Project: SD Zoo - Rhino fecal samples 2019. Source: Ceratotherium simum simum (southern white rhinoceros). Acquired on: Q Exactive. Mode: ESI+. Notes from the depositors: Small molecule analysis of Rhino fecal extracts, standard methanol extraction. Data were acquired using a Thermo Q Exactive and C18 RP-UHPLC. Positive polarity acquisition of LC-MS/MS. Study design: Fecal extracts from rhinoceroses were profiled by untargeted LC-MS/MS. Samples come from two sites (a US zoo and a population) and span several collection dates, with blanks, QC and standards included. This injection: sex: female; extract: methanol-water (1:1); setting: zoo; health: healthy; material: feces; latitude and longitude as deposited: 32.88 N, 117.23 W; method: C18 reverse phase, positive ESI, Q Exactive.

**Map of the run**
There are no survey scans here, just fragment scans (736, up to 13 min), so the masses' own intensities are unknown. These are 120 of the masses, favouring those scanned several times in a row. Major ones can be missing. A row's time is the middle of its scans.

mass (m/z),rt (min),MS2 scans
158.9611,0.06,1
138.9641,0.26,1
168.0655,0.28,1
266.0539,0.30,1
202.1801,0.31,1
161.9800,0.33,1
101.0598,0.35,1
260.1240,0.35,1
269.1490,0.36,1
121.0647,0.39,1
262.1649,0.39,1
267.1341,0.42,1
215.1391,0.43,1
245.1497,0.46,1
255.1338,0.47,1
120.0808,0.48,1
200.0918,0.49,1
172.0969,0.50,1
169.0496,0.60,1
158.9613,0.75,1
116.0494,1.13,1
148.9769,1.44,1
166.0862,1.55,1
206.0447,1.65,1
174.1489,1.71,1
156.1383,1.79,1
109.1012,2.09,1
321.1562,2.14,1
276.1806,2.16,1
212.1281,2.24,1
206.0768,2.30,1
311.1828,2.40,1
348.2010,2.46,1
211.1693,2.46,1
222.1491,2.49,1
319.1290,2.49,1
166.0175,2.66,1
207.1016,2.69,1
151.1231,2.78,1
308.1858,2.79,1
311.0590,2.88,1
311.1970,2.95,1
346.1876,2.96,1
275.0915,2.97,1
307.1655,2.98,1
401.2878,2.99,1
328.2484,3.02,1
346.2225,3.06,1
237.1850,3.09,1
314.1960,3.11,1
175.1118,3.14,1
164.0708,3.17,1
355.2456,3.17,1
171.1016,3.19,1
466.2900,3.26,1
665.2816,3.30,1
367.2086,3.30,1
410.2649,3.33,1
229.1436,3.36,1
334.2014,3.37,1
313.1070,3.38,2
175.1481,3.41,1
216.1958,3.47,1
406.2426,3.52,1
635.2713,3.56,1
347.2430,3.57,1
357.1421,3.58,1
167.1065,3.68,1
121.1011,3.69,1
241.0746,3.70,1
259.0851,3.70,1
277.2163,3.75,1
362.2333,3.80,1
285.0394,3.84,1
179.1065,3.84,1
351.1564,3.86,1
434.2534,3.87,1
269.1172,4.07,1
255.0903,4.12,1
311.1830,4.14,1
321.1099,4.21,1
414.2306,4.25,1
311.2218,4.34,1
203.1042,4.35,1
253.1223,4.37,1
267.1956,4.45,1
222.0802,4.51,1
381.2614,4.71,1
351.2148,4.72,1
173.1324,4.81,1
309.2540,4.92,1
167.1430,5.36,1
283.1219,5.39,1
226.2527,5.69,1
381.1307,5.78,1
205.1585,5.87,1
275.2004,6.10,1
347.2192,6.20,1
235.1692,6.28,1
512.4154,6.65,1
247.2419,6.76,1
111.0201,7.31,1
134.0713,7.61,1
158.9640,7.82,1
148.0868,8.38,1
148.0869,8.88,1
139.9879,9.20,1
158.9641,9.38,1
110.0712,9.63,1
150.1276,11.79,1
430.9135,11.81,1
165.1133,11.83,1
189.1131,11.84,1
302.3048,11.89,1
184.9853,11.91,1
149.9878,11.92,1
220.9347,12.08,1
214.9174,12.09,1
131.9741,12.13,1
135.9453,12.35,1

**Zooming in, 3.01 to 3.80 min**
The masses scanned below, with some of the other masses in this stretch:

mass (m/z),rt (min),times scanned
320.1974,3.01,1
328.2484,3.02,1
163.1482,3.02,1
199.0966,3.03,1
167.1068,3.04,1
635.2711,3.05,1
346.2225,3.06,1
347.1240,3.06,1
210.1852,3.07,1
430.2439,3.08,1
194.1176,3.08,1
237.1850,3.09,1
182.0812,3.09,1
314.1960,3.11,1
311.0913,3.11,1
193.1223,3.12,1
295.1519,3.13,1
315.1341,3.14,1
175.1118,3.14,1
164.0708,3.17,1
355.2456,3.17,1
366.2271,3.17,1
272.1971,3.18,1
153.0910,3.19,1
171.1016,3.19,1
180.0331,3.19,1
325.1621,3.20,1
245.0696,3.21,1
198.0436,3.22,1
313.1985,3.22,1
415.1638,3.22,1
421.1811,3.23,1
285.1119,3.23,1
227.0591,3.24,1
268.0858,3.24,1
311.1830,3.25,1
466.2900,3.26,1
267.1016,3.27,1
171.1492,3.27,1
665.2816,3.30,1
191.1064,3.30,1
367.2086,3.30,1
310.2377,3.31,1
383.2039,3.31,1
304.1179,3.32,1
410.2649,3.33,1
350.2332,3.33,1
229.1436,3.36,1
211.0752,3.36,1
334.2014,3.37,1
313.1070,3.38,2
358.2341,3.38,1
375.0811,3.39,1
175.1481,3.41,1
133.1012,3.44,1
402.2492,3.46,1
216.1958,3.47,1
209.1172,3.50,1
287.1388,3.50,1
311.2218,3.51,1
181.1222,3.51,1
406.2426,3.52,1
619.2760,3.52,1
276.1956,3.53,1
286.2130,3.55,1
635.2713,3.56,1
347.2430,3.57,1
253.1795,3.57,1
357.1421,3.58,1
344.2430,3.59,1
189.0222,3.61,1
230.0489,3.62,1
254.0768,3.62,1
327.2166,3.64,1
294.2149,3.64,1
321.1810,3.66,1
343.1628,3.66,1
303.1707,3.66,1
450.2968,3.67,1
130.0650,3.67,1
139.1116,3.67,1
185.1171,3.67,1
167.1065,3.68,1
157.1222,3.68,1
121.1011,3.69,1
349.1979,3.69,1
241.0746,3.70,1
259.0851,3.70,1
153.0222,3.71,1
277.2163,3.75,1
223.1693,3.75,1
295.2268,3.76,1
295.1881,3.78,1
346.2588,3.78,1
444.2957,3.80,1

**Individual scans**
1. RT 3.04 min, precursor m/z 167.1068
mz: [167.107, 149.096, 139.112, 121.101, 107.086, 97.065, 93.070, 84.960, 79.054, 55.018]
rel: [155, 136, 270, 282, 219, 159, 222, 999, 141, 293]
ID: Composition C10H15O2+; not identified further. Estimated probability 0.99.
Peak formulas, by exact mass: 167.107 C10H15O2+ (precursor); 149.096 C10H13O+ loss of H2O; 139.112 C9H15O+ loss of CO; 121.101 C9H13+ loss of CH2O2; 107.086 C8H11+ loss of C2H4O2; 97.065 C6H9O+ loss of C4H6O; 93.070 C7H9+ loss of C3H6O2; 79.054 C6H7+ loss of C4H8O2; 55.018 C3H3O+

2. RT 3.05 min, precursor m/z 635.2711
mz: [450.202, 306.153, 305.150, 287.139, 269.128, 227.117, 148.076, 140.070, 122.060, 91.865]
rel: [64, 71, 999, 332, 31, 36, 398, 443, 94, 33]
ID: Fragments with one fitting formula: 140.070 C7H10NO2+, 122.060 C7H8NO+. Tentative formulas, best first: C33H39N4O9+, score 0.09. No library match.

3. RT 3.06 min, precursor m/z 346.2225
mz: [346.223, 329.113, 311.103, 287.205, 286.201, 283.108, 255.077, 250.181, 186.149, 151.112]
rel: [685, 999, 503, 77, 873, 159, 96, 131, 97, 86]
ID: Best ion formula, uncertain: C17H32NO6+. A better scan would help confirm this.

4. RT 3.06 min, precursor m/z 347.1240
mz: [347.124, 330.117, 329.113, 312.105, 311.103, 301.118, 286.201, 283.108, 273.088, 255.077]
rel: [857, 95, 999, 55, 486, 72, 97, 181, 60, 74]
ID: Likely formula C17H18N2O6 ([M+H]+, ion C17H19N2O6+). Estimated probability 0.89.
Peak formulas, by exact mass: 347.124 C17H19N2O6+ (precursor); 329.113 C17H17N2O5+ loss of H2O; 311.103 C17H15N2O4+ loss of 2 H2O; 301.118 C16H17N2O4+ loss of CH2O2; 283.108 C16H15N2O3+ loss of CH2O2 + H2O; 273.088 C14H13N2O4+ loss of C3H6O2; 255.077 C14H11N2O3+ loss of C3H8O3
Chance of each structure for C17H18N2O6 [M+H]+: O=Cc1cc(CCC(=O)O)c(Cc2[nH]c(C=O)cc2CCC(=O)O)[nH]1 (0.21); other (0.79)

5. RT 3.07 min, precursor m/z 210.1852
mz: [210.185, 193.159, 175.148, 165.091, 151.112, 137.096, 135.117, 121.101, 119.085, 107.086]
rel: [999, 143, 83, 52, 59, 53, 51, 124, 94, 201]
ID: Composition C13H24NO+; not identified further. Estimated probability 0.99.
Peak formulas, by exact mass: 210.185 C13H24NO+ (precursor); 193.159 C13H21O+ loss of NH3; 175.148 C13H19+ loss of H2O + NH3; 151.112 C10H15O+ loss of C3H9N; 137.096 C9H13O+ loss of C4H11N; 135.117 C10H15+ loss of C3H9NO; 121.101 C9H13+ loss of C4H11NO; 107.086 C8H11+

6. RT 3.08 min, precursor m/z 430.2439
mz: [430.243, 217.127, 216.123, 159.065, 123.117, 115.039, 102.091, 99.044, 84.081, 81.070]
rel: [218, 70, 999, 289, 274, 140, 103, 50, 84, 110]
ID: Likely COC(=O)CCC(=O)OCCN1C(C)(C)CC(OC(=O)CCC(=O)OC)CC1(C)C (C21H35NO8, [M+H]+). Estimated probability 0.78. Likely class: Carboxylic acids and derivatives.
Peak formulas, by exact mass: 430.243 C21H36NO8+ (precursor); 216.123 C10H18NO4+; 159.065 C7H11O4+; 123.117 C9H15+; 115.039 C5H7O3+; 102.091 C5H12NO+; 99.044 C5H7O2+; 84.081 C5H10N+ tetrahydropyridinium (piperidine type); 81.070 C6H9+
Chance of each structure for C21H35NO8 [M+H]+: COC(=O)CCC(=O)OCCN1C(C)(C)CC(OC(=O)CCC(=O)OC)CC1(C)C (0.78); other (0.22)

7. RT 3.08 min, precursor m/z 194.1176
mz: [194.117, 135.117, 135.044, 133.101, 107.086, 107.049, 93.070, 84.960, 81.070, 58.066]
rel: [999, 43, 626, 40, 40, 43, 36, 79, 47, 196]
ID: Composition C11H16NO2+; not identified further. Estimated probability 1.00.
Peak formulas, by exact mass: 194.117 C11H16NO2+ (precursor); 135.117 C10H15+ loss of CHNO2; 135.044 C8H7O2+ loss of C3H9N; 133.101 C10H13+ loss of CH3NO2; 107.086 C8H11+ loss of C3H5NO2; 107.049 C7H7O+ loss of C4H9NO; 93.070 C7H9+; 81.070 C6H9+; 58.066 C3H8N+

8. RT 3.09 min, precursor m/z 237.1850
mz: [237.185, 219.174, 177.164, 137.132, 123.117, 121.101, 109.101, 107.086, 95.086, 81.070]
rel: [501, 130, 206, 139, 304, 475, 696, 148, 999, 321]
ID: Composition C15H25O2+; not identified further. Estimated probability 1.00.
Peak formulas, by exact mass: 237.185 C15H25O2+ (precursor); 219.174 C15H23O+ loss of H2O; 177.164 C13H21+ loss of C2H4O2; 137.132 C10H17+; 123.117 C9H15+; 121.101 C9H13+; 109.101 C8H13+; 107.086 C8H11+; 95.086 C7H11+; 81.070 C6H9+

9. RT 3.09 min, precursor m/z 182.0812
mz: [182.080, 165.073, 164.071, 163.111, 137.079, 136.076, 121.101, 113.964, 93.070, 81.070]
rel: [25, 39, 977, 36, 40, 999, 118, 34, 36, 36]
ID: Likely formula C9H11NO3 ([M+H]+, ion C9H12NO3+). Estimated probability 0.96.
Peak formulas, by exact mass: 182.080 C9H12NO3+ (precursor); 164.071 C9H10NO2+ loss of H2O; 136.076 C8H10NO+ loss of CH2O2

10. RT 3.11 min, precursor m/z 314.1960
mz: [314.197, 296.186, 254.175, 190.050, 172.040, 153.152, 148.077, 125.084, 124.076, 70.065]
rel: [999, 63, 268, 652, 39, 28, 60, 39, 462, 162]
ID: Best ion formula, uncertain: C16H28NO5+. A better scan would help confirm this. Estimated probability 0.79.
Peak formulas, by exact mass: 314.197 C16H28NO5+ (precursor); 296.186 C16H26NO4+ loss of H2O; 254.175 C14H24NO3+ loss of C2H4O2; 124.076 C7H10NO+; 70.065 C4H8N+

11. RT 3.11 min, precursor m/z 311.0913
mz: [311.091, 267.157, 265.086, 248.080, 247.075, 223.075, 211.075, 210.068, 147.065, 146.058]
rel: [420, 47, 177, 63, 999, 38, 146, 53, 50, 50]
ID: Likely formula C18H14O5 ([M+H]+, ion C18H15O5+). Estimated probability 0.94.
Peak formulas, by exact mass: 311.091 C18H15O5+ (precursor); 265.086 C17H13O3+ loss of CH2O2; 247.075 C17H11O2+ loss of CH2O2 + H2O; 211.075 C14H11O2+

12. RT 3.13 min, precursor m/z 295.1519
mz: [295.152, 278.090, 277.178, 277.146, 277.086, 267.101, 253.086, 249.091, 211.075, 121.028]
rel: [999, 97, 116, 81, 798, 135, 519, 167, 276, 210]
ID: Best ion formula, uncertain: C14H24NaO5+. This ion alone may not settle the call.

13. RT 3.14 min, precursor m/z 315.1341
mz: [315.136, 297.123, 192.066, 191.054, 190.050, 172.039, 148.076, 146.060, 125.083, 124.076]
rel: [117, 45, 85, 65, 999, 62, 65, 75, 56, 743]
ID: Likely formula C17H18N2O4 ([M+H]+, ion C17H19N2O4+). Estimated probability 0.74.
Peak formulas, by exact mass: 315.136 C17H19N2O4+ (precursor); 297.123 C17H17N2O3+ loss of H2O; 192.066 C10H10NO3+; 190.050 C10H8NO3+; 172.039 C10H6NO2+; 148.076 C9H10NO+; 146.060 C9H8NO+; 124.076 C7H10NO+

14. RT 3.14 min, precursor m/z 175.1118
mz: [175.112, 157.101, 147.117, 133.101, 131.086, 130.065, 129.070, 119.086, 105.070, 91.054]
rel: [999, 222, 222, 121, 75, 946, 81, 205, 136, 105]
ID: Composition C12H15O+; not identified further. May be an in-source fragment. Estimated probability 0.97.
Peak formulas, by exact mass: 175.112 C12H15O+ (precursor); 157.101 C12H13+ loss of H2O; 147.117 C11H15+ loss of CO; 133.101 C10H13+ loss of C2H2O; 131.086 C10H11+ loss of C2H4O; 129.070 C10H9+ loss of C2H6O; 119.086 C9H11+ loss of C3H4O; 105.070 C8H9+ loss of C4H6O; 91.054 C7H7+ loss of C5H8O

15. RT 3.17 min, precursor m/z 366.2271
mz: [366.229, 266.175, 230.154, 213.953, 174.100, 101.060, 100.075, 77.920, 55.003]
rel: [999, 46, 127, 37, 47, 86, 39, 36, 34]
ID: Best ion formula, uncertain: C20H32NO5+. Estimated probability 0.51.
Peak formulas, by exact mass: 366.229 C20H32NO5+ (precursor); 266.175 C15H24NO3+; 230.154 C15H20NO+; 101.060 C5H9O2+; 100.075 C5H10NO+

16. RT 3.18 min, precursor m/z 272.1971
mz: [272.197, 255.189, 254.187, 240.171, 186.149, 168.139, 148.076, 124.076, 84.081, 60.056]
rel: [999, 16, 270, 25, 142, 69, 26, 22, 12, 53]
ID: Level 4: C13H25N3O3 | [M+H]+.
Peak formulas, by exact mass: 272.197 C13H26N3O3+ (precursor); 254.187 C13H24N3O2+ loss of H2O; 240.171 C12H22N3O2+ loss of CH4O; 186.149 C10H20NO2+ loss of C3H6N2O; 168.139 C10H18NO+; 148.076 C9H10NO+; 124.076 C7H10NO+; 84.081 C5H10N+

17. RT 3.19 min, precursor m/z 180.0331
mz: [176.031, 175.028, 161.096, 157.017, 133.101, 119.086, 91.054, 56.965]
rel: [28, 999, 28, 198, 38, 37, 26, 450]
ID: Likely calcium adduct ion: CaC7H10NO2+. Estimated probability 0.60.

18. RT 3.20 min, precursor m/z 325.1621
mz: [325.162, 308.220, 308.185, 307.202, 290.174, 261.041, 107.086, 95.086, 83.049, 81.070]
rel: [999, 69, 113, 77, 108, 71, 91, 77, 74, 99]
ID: Best ion formula, uncertain: C15H26NaO6+. A better scan would help confirm this. Estimated probability 0.77.
Peak formulas, by exact mass: 325.162 C15H26NaO6+ (precursor); 107.086 C8H11+; 95.086 C7H11+; 83.049 C5H7O+; 81.070 C6H9+

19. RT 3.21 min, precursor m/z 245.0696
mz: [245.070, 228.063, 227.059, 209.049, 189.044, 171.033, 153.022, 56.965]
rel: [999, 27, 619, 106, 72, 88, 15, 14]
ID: Reads as metal adduct ion. Estimated probability 0.92.

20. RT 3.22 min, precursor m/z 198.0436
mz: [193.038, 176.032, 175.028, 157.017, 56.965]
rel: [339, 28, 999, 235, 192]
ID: Reads as metal adduct ion. Estimated probability 0.65.

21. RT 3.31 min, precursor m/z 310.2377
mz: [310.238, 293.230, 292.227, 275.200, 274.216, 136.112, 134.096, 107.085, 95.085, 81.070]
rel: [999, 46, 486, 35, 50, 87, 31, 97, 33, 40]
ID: Likely formula C18H31NO3 ([M+H]+, ion C18H32NO3+). Estimated probability 0.84.
Peak formulas, by exact mass: 310.238 C18H32NO3+ (precursor); 292.227 C18H30NO2+ loss of H2O; 275.200 C18H27O2+ loss of H2O + NH3; 274.216 C18H28NO+ loss of 2 H2O; 136.112 C9H14N+; 134.096 C9H12N+; 107.085 C8H11+; 95.085 C7H11+; 81.070 C6H9+

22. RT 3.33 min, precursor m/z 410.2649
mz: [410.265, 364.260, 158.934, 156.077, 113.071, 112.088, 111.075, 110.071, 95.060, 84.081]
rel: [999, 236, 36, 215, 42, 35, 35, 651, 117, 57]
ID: Likely formula C21H35N3O5 ([M+H]+, ion C21H36N3O5+). Estimated probability 0.95. Likely class: Carboxylic acids and derivatives.
Peak formulas, by exact mass: 410.265 C21H36N3O5+ (precursor); 364.260 C20H34N3O3+ loss of CH2O2; 156.077 C6H10N3O2+; 113.071 C5H9N2O+; 112.088 C5H10N3+; 110.071 C5H8N3+; 95.060 C5H7N2+; 84.081 C5H10N+
Chance of each structure for C21H35N3O5 [M+H]+: O=C(O)CCCCCCCCCCCCCC(=O)NC(Cc1cnc[nH]1)C(=O)O (in silico) (0.21); other (0.79)

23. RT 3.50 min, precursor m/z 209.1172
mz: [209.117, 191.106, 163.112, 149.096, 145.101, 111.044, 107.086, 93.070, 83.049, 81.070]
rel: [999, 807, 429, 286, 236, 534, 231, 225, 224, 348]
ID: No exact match. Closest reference: 5-(6-Methyl-6-hydroxyheptyl)furan-2(5H)-one, CC(C)(O)CCCCCC1C=CC(=O)O1 ([M+H-H2O]+ 195.1380), shifted by +13.9793 (+O -H2). Ion formula C12H17O3+. The link is tentative.
Peak formulas, by exact mass: 209.117 C12H17O3+ (precursor); 191.106 C12H15O2+ loss of H2O; 163.112 C11H15O+ loss of CH2O2; 149.096 C10H13O+ loss of C2H4O2; 111.044 C6H7O2+ loss of C6H10O; 107.086 C8H11+; 93.070 C7H9+; 83.049 C5H7O+; 81.070 C6H9+

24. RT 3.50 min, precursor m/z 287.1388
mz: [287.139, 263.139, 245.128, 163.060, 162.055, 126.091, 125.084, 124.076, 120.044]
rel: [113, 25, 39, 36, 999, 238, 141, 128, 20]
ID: Composition C16H19N2O3+; not identified further. Estimated probability 0.99.
Peak formulas, by exact mass: 287.139 C16H19N2O3+ (precursor); 162.055 C9H8NO2+; 126.091 C7H12NO+; 124.076 C7H10NO+

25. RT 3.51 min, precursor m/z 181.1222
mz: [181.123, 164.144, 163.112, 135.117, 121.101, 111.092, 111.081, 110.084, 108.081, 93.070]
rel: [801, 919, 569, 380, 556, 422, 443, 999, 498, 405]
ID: Composition C11H17O2+; not identified further. Estimated probability 1.00.
Peak formulas, by exact mass: 181.123 C11H17O2+ (precursor); 163.112 C11H15O+ loss of H2O; 135.117 C10H15+ loss of CH2O2; 121.101 C9H13+ loss of C2H4O2; 111.081 C7H11O+ loss of C4H6O; 93.070 C7H9+ loss of C4H8O2

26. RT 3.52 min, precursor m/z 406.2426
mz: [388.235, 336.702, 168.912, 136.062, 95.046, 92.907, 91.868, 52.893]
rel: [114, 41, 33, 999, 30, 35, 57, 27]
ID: Fragments with one fitting formula: 136.062 C5H6N5+. Often a marker: 136.062 (protonated adenine); isomers are possible. Tentative formulas, best first: C18H33N5NaO4+, score 0.11. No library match.

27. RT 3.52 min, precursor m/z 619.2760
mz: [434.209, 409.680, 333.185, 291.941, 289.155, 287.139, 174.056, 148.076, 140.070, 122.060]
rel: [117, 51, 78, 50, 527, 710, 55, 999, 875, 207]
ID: Likely formula C33H38N4O8 ([M+H]+, ion C33H39N4O8+). Estimated probability 0.89. Likely class: Tetrapyrroles and derivatives.
Peak formulas, by exact mass: 333.185 C23H25O2+; 289.155 C16H21N2O3+; 287.139 C16H19N2O3+; 148.076 C9H10NO+; 140.070 C7H10NO2+; 122.060 C7H8NO+
Chance of each structure for C33H38N4O8 [M+H]+: C=CC1=C(C)C(Cc2[nH]c(C3c4[nH]c(CC5NC(=O)C(C)=C5CCO)c(C)c4C(=O)C3C(=O)O)c(CCC(=O)O)c2C)NC1=O (in silico) (0.19); other (0.81)

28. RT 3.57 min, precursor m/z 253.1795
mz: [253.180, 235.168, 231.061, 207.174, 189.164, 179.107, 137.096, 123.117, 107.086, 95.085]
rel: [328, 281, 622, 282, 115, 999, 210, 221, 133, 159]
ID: Likely formula C15H24O3 ([M+H]+, ion C15H25O3+). Estimated probability 0.92.
Peak formulas, by exact mass: 253.180 C15H25O3+ (precursor); 235.168 C15H23O2+ loss of H2O; 207.174 C14H23O+ loss of CH2O2; 189.164 C14H21+ loss of CH2O2 + H2O; 179.107 C11H15O2+ loss of C4H10O; 137.096 C9H13O+; 123.117 C9H15+; 107.086 C8H11+; 95.085 C7H11+

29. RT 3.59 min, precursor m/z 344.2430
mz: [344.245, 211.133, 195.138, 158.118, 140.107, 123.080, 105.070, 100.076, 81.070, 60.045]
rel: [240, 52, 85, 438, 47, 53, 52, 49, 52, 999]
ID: Composition C18H34NO5+; not identified further. Estimated probability 0.93.
Peak formulas, by exact mass: 344.245 C18H34NO5+ (precursor); 211.133 C12H19O3+; 195.138 C12H19O2+; 158.118 C8H16NO2+; 140.107 C8H14NO+; 123.080 C8H11O+; 105.070 C8H9+; 100.076 C5H10NO+; 81.070 C6H9+; 60.045 C2H6NO+

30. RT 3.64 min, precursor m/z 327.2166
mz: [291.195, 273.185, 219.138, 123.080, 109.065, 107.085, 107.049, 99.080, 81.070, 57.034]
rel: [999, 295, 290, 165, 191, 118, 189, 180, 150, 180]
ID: Likely formula C18H30O5 ([M+H]+, ion C18H31O5+). Estimated probability 0.83.
Peak formulas, by exact mass: 291.195 C18H27O3+ loss of 2 H2O; 273.185 C18H25O2+ loss of 3 H2O; 123.080 C8H11O+; 109.065 C7H9O+; 107.085 C8H11+; 107.049 C7H7O+; 99.080 C6H11O+; 81.070 C6H9+; 57.034 C3H5O+

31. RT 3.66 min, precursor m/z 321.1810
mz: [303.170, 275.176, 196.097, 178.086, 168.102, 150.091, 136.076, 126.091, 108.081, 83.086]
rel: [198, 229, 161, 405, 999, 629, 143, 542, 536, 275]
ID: Likely formula C17H24N2O4 ([M+H]+, ion C17H25N2O4+). Estimated probability 0.92.
Peak formulas, by exact mass: 303.170 C17H23N2O3+ loss of H2O; 275.176 C16H23N2O2+ loss of CH2O2; 196.097 C10H14NO3+; 178.086 C10H12NO2+; 168.102 C9H14NO2+; 150.091 C9H12NO+; 136.076 C8H10NO+; 126.091 C7H12NO+; 108.081 C7H10N+; 83.086 C6H11+

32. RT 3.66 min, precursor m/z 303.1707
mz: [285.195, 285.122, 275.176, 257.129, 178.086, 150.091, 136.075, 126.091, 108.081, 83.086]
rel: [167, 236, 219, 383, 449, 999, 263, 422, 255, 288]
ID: Comes out with scan 31, and the two masses fit one molecule, C17H24N2O4, as [M+H]+ there and [M+H-H2O]+ here. The ion is then C17H23N2O3+.
Peak formulas, by exact mass: 275.176 C16H23N2O2+ loss of CO; 257.129 C15H17N2O2+ loss of C2H6O; 178.086 C10H12NO2+; 150.091 C9H12NO+; 136.075 C8H10NO+; 126.091 C7H12NO+; 108.081 C7H10N+; 83.086 C6H11+

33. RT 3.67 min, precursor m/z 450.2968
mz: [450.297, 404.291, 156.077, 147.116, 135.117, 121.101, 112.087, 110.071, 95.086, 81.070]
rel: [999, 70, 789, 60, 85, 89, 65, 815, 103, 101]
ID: Likely formula C24H39N3O5 ([M+H]+, ion C24H40N3O5+). Estimated probability 0.90. Likely class: Carboxylic acids and derivatives.
Peak formulas, by exact mass: 450.297 C24H40N3O5+ (precursor); 404.291 C23H38N3O3+ loss of CH2O2; 156.077 C6H10N3O2+; 147.116 C11H15+; 135.117 C10H15+; 121.101 C9H13+; 112.087 C5H10N3+; 110.071 C5H8N3+; 95.086 C7H11+; 81.070 C6H9+

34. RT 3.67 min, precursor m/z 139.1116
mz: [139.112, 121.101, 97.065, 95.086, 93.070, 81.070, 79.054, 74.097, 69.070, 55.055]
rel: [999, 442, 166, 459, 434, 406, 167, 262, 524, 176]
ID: Composition C9H15O+; not identified further. Estimated probability 1.00.
Peak formulas, by exact mass: 139.112 C9H15O+ (precursor); 121.101 C9H13+ loss of H2O; 97.065 C6H9O+ loss of C3H6; 95.086 C7H11+ loss of C2H4O; 93.070 C7H9+ loss of C2H6O; 81.070 C6H9+ loss of C3H6O; 79.054 C6H7+ loss of C3H8O; 69.070 C5H9+ loss of C4H6O; 55.055 C4H7+ loss of C5H8O

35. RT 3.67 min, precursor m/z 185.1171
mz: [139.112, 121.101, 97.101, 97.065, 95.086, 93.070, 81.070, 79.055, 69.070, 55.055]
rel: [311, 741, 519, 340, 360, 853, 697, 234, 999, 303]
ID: Likely formula C10H16O3 ([M+H]+, ion C10H17O3+). Estimated probability 0.74.
Peak formulas, by exact mass: 139.112 C9H15O+ loss of CH2O2; 121.101 C9H13+ loss of CH2O2 + H2O; 97.101 C7H13+ loss of C3H4O3; 97.065 C6H9O+ loss of C4H8O2; 95.086 C7H11+ loss of C3H6O3; 93.070 C7H9+ loss of C3H8O3; 81.070 C6H9+; 79.055 C6H7+; 69.070 C5H9+; 55.055 C4H7+
Chance of each structure: Sebacic acid, O=C(O)CCCCCCCCC(=O)O as [M+H-H2O]+ (0.07); oxacycloundecane-2,3-dione, O=C1CCCCCCCCOC1=O as [M+H]+ (0.07); 9-methyloxecane-2,8-dione, CC1COC(=O)CCCCCC1=O as [M+H]+ (0.05); oxacycloundecane-2,11-dione, O=C1CCCCCCCCC(=O)O1 as [M+H]+ (0.04); 3-pentyloxane-2,6-dione, CCCCCC1CCC(=O)OC1=O as [M+H]+ (0.03); other (0.74)

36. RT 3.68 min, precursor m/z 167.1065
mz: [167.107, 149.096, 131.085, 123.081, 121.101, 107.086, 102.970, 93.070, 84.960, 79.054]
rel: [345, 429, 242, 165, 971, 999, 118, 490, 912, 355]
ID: Comes out with scan 35, and the two masses fit one molecule, C10H16O3, as [M+H]+ there and [M+H-H2O]+ here. So this ion is probably C10H15O2+.
Peak formulas, by exact mass: 167.107 C10H15O2+ (precursor); 149.096 C10H13O+ loss of H2O; 131.085 C10H11+ loss of 2 H2O; 123.081 C8H11O+ loss of C2H4O; 121.101 C9H13+ loss of CH2O2; 107.086 C8H11+ loss of C2H4O2; 93.070 C7H9+ loss of C3H6O2; 79.054 C6H7+ loss of C4H8O2

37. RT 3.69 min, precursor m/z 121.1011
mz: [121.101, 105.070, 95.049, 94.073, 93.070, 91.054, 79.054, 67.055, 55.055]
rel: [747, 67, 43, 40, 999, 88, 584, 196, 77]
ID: Composition C9H13+; not identified further. Estimated probability 1.00.
Peak formulas, by exact mass: 121.101 C9H13+ (precursor); 105.070 C8H9+ loss of CH4; 93.070 C7H9+ loss of C2H4; 91.054 C7H7+ loss of C2H6; 79.054 C6H7+ loss of C3H6; 67.055 C5H7+ loss of C4H6; 55.055 C4H7+ loss of C5H6

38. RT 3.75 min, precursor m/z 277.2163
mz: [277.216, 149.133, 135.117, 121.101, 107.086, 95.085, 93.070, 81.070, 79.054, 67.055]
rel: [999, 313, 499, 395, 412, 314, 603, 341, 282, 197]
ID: Composition C18H29O2+; not identified further. Estimated probability 1.00.
Peak formulas, by exact mass: 277.216 C18H29O2+ (precursor); 149.133 C11H17+; 135.117 C10H15+; 121.101 C9H13+; 107.086 C8H11+; 95.085 C7H11+; 93.070 C7H9+; 81.070 C6H9+; 79.054 C6H7+; 67.055 C5H7+

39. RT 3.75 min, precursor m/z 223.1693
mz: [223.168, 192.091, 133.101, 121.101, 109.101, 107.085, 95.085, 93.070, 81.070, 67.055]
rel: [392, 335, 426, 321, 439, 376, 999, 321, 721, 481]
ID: Composition C14H23O2+; not identified further. Estimated probability 1.00.
Peak formulas, by exact mass: 223.168 C14H23O2+ (precursor); 133.101 C10H13+ loss of C4H10O2; 121.101 C9H13+; 109.101 C8H13+; 107.085 C8H11+; 95.085 C7H11+; 93.070 C7H9+; 81.070 C6H9+; 67.055 C5H7+

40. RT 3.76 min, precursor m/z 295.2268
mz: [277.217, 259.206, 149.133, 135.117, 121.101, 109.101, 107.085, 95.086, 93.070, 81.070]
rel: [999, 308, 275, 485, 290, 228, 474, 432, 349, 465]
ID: Composition C18H31O3+; not identified further. Estimated probability 1.00.
Peak formulas, by exact mass: 277.217 C18H29O2+ loss of H2O; 259.206 C18H27O+ loss of 2 H2O; 149.133 C11H17+; 135.117 C10H15+; 121.101 C9H13+; 109.101 C8H13+; 107.085 C8H11+; 95.086 C7H11+; 93.070 C7H9+; 81.070 C6H9+

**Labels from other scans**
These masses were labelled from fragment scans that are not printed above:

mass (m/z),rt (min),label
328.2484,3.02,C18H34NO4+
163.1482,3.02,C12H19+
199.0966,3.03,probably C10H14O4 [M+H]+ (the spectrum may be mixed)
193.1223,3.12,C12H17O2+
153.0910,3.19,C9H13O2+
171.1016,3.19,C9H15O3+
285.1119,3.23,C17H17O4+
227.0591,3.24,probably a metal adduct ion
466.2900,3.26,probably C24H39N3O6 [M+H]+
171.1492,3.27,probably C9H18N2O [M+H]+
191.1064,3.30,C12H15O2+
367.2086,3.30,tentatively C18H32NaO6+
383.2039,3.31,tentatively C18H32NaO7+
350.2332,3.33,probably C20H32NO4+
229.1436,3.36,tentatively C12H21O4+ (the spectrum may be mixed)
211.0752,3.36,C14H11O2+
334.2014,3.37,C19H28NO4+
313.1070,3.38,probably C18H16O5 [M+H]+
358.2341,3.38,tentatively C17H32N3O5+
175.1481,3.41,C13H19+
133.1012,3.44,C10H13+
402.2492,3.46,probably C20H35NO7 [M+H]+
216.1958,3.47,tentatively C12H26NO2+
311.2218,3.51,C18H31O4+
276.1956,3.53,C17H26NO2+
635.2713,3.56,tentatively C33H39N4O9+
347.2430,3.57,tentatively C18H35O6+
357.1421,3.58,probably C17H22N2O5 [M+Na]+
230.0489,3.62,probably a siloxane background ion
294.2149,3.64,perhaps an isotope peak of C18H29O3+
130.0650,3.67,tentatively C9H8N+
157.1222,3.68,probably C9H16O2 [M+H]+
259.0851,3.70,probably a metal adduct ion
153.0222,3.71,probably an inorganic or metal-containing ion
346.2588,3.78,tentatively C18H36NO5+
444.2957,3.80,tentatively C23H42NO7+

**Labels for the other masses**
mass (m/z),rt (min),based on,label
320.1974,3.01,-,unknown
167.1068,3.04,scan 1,C10H15O2+
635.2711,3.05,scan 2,unknown
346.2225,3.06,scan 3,tentatively C17H32NO6+
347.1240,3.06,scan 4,probably C17H18N2O6 [M+H]+
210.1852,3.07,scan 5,C13H24NO+
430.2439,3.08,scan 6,"likely COC(=O)CCC(=O)OCCN1C(C)(C)CC(OC(=O)CCC(=O)OC)CC1(C)C, C21H35NO8 [M+H]+, usually a lab contaminant"
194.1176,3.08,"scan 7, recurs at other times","C11H16NO2+ (perhaps background, or a peak's tail)"
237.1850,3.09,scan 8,C15H25O2+
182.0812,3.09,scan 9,probably C9H11NO3 [M+H]+
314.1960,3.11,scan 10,tentatively C16H28NO5+
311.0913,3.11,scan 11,probably C18H14O5 [M+H]+
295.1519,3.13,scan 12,tentatively C14H24NaO5+
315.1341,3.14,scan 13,probably C17H18N2O4 [M+H]+
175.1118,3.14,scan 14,C12H15O+
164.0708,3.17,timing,probably [M+H-H2O]+ of the molecule that gives 182.0812 (C9H11NO3)
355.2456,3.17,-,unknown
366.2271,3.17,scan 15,tentatively C20H32NO5+
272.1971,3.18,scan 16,probably C13H25N3O3 [M+H]+
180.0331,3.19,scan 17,probably a calcium adduct ion
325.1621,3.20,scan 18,tentatively C15H26NaO6+
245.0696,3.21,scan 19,probably a metal adduct ion
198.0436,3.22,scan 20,probably a metal adduct ion
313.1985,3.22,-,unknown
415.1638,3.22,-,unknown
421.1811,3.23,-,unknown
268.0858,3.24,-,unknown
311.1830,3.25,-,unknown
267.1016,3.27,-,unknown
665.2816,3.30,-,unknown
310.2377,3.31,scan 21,probably C18H31NO3 [M+H]+
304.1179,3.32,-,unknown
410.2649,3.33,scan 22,probably C21H35N3O5 [M+H]+
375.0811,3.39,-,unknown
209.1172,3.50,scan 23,C12H17O3+
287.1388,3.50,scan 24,C16H19N2O3+
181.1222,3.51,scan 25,C11H17O2+
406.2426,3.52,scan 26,unknown
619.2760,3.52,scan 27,probably C33H38N4O8 [M+H]+
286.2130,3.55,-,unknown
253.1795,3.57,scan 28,probably C15H24O3 [M+H]+
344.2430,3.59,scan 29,C18H34NO5+
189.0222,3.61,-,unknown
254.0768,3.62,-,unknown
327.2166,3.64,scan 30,probably C18H30O5 [M+H]+
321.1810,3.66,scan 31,probably C17H24N2O4 [M+H]+
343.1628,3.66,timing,probably [M+Na]+ of the molecule that gives 321.1810 (C17H24N2O4)
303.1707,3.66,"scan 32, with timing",probably [M+H-H2O]+ of the molecule that gives 321.1810 (C17H24N2O4)
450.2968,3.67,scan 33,probably C24H39N3O5 [M+H]+
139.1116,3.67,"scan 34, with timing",probably [M+H-H2O]+ of the molecule that gives 157.1222 (C9H16O2)
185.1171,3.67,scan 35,probably C10H16O3 [M+H]+
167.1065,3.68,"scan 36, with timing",probably [M+H-H2O]+ of the molecule that gives 185.1171 (C10H16O3)
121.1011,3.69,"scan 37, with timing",probably [M+H-2H2O]+ of the molecule that gives 157.1222 (C9H16O2)
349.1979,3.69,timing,probably [M+Na]+ of the molecule that gives 327.2166 (C18H30O5)
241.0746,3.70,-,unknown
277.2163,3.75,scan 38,C18H29O2+
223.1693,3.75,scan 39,C14H23O2+
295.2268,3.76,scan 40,C18H31O3+
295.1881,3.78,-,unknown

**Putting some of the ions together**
- At 3.09 min, 2 masses probably come from one molecule, C9H11NO3: 182.0812 [M+H]+ and 164.0708 [M+H-H2O]+.
- At 3.64 min, 2 masses probably come from one molecule, C18H30O5: 327.2166 [M+H]+ and 349.1979 [M+Na]+.
- At 3.66 min, 3 masses probably come from one molecule, C17H24N2O4: 321.1810 [M+H]+, 343.1628 [M+Na]+ and 303.1707 [M+H-H2O]+.
- At 3.67 min, 2 masses probably come from one molecule, C10H16O3: 185.1171 [M+H]+ and 167.1065 [M+H-H2O]+.
- At 3.68 min, 3 masses probably come from one molecule, C9H16O2: 157.1222 [M+H]+, 139.1116 [M+H-H2O]+ and 121.1011 [M+H-2H2O]+.